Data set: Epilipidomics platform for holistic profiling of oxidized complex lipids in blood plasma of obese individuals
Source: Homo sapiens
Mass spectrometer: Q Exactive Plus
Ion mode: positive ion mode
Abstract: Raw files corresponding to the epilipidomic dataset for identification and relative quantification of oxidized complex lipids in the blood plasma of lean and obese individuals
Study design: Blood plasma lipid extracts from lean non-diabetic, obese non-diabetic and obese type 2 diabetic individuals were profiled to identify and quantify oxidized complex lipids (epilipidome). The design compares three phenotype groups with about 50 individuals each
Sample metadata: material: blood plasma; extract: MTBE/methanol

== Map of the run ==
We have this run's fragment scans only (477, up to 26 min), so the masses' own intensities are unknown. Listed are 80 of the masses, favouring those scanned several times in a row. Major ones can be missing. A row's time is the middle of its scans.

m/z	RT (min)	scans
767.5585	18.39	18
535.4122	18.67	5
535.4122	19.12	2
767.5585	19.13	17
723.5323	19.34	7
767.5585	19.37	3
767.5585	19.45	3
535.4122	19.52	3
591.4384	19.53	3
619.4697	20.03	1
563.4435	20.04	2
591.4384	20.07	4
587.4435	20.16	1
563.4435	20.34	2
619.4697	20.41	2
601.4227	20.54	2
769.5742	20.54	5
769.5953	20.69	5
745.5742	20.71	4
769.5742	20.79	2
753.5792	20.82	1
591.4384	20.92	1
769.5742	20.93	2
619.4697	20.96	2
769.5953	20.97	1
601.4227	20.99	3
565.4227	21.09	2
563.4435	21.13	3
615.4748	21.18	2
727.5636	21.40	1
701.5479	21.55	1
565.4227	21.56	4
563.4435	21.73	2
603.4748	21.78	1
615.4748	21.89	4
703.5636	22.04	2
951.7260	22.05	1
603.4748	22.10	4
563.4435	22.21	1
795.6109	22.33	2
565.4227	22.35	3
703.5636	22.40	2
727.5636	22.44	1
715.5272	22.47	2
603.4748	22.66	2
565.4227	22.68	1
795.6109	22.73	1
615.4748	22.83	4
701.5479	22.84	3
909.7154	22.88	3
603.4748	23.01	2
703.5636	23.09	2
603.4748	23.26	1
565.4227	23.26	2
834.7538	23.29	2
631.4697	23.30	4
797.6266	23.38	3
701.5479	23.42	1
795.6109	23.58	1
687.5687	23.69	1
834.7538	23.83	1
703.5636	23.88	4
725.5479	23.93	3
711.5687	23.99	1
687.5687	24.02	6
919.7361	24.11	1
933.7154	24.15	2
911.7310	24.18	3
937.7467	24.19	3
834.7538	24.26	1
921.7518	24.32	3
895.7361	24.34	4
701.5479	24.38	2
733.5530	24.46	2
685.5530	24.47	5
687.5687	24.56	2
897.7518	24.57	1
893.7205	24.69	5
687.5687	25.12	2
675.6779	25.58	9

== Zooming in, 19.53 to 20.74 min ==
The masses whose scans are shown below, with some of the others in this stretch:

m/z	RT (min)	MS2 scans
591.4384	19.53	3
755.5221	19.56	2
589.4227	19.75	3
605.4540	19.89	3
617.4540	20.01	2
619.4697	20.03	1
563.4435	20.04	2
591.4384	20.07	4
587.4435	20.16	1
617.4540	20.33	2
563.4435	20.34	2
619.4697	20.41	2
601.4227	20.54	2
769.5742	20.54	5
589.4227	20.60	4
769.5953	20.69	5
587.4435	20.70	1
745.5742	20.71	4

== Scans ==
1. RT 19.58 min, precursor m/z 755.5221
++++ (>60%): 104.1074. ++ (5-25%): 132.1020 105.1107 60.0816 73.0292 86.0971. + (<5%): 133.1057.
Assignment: Small ions: 132.1020 C6H14NO2+, 104.1074 C5H14NO+, 86.0971 C5H12N+, 73.0292 C3H5O2+. No confident formula. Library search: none.

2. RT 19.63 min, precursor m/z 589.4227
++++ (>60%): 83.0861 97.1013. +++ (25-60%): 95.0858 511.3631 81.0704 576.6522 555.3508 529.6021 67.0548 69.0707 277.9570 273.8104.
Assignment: C32H62O7P+; most likely C32H63O8P as [M+H-H2O]+. No structure assigned. This scan alone may not settle the call. Confidence 0.77.
Peak assignments:
97.1013 C7H13+
95.0858 C7H11+
83.0861 C6H11+
81.0704 C6H9+
69.0707 C5H9+
67.0548 C5H7+

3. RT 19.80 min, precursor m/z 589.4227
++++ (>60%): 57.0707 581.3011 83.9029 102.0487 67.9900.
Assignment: Best ion formula, uncertain: C32H62O7P+. This scan alone may not settle the call.

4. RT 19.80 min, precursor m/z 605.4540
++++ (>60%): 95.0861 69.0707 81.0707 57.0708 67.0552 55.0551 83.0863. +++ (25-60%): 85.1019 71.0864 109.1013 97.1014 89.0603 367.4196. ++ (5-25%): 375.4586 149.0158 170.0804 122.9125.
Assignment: Tentatively the lipid PA O-30:1 (C33H65O7P, [M+H]+). This scan alone may not settle the call. Confidence 0.65.
Peak assignments:
109.1013 C8H13+
97.1014 C7H13+
95.0861 C7H11+
85.1019 C6H13+
83.0863 C6H11+
81.0707 C6H9+
71.0864 C5H11+
69.0707 C5H9+
67.0552 C5H7+
57.0708 C4H9+
55.0551 C4H7+

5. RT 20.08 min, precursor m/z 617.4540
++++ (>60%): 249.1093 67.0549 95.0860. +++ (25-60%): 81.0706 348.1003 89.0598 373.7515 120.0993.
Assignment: Best ion formula, uncertain: C34H66O7P+. This scan alone may not settle the call. Confidence 0.72.
Peak assignments:
95.0860 C7H11+
81.0706 C6H9+
67.0549 C5H7+

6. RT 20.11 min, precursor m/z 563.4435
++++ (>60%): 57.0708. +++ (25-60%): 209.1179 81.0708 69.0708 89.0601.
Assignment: C36H60NaO3+; most likely C36H60O3 as [M+Na]+. No structure assigned. Confidence 0.74. Likely class: Steroids and steroid derivatives. This scan alone may not settle the call.
Peak assignments:
209.1179 C12H17O3+
81.0708 C6H9+
69.0708 C5H9+
57.0708 C4H9+
Ranked candidates for C36H60O3 [M+Na]+:
CC(=O)CCCCCCC(=O)OC1CCC2(C)C(=CCC3C2CCC2(C)C(C(C)CCCC(C)C)CCC32)C1: 12%
CC(C)CCCC(C)C1CCC2C3CC=C4CC(OC(=O)CCCCCCCC=O)CCC4(C)C3CCC12C: 11%
something else: 77%

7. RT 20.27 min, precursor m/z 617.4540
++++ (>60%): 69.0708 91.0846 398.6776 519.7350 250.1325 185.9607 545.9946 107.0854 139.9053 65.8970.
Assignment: Best ion formula, uncertain: C34H66O7P+. This scan alone may not settle the call. Some main peaks are unassigned, so the spectrum may be mixed.

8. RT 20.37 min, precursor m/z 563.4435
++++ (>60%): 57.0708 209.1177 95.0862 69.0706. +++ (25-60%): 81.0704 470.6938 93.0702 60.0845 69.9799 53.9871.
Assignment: C36H60NaO3+; most likely C36H60O3 as [M+Na]+. No structure assigned. Confidence 0.73. Likely class: Steroids and steroid derivatives. This scan alone may not settle the call.
Peak assignments:
209.1177 C12H17O3+
95.0862 C7H11+
93.0702 C7H9+
81.0704 C6H9+
69.0706 C5H9+
57.0708 C4H9+
Ranked candidates for C36H60O3 [M+Na]+:
CC(=O)CCCCCCC(=O)OC1CCC2(C)C(=CCC3C2CCC2(C)C(C(C)CCCC(C)C)CCC32)C1: 12%
CC(C)CCCC(C)C1CCC2C3CC=C4CC(OC(=O)CCCCCCCC=O)CCC4(C)C3CCC12C: 11%
something else: 77%

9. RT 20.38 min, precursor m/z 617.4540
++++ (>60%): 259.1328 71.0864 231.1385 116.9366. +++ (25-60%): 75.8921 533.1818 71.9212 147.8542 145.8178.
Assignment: Best ion formula, uncertain: C34H66O7P+. This scan alone may not settle the call. Some main peaks are unassigned, so the spectrum may be mixed.

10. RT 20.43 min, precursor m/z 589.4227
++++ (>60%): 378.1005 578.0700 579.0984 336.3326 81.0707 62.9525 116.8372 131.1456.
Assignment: Best ion formula, uncertain: C32H62O7P+. This scan alone may not settle the call. Some main peaks are unassigned, so the spectrum may be mixed.

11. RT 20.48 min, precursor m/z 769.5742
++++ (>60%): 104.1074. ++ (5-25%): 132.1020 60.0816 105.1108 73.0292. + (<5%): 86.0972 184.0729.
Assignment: Small ions: 132.1020 C6H14NO2+, 104.1074 C5H14NO+. No confident formula. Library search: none.

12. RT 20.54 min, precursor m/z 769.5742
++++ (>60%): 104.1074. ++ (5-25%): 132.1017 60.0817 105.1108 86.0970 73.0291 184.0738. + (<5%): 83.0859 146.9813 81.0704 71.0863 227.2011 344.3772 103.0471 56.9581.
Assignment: Small ions: 104.1074 C5H14NO+, 86.0970 C5H12N+, 73.0291 C3H5O2+. No confident formula. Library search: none.

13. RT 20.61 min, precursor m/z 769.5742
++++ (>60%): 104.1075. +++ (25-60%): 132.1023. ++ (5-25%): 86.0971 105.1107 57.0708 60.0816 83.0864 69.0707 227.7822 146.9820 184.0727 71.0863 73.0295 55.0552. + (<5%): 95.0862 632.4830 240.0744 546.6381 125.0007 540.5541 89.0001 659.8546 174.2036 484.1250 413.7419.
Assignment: Small ions: 132.1023 C6H14NO2+, 104.1075 C5H14NO+, 86.0971 C5H12N+. No confident formula. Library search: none.

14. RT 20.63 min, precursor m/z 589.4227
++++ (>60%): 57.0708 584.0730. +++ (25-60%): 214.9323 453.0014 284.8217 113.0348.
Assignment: Best ion formula, uncertain: C32H62O7P+. This scan alone may not settle the call.

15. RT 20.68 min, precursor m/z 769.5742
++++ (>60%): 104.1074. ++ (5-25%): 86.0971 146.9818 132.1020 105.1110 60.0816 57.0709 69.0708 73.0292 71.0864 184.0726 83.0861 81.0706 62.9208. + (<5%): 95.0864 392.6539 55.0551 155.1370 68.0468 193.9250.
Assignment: Small ions: 132.1020 C6H14NO2+, 104.1074 C5H14NO+, 86.0971 C5H12N+, 83.0861 C6H11+, 81.0706 C6H9+. No confident formula. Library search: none.

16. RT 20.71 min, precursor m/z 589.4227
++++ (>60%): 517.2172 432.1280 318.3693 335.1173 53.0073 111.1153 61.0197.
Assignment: Best ion formula, uncertain: C32H62O7P+. This scan alone may not settle the call.

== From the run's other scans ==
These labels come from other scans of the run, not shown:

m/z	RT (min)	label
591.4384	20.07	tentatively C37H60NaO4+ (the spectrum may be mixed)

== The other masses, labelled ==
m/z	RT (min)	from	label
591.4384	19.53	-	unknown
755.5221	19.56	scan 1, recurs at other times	unknown (perhaps background, or a peak's tail)
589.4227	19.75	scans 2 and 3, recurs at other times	probably C32H63O8P [M+H-H2O]+ (perhaps background, or a peak's tail)
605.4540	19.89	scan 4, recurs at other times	tentatively PA O-30:1, C33H65O7P [M+H]+ (perhaps background, or a peak's tail)
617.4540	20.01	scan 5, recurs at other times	tentatively C34H66O7P+ (perhaps background, or a peak's tail)
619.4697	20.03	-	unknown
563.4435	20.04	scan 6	probably C36H60O3 [M+Na]+
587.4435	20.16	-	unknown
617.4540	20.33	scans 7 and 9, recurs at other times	tentatively C34H66O7P+ (the spectrum may be mixed) (perhaps background, or a peak's tail)
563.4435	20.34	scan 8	probably C36H60O3 [M+Na]+
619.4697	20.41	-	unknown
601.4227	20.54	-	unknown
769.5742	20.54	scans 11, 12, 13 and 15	unknown
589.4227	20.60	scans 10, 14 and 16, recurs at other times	tentatively C32H62O7P+ (the spectrum may be mixed) (perhaps background, or a peak's tail)
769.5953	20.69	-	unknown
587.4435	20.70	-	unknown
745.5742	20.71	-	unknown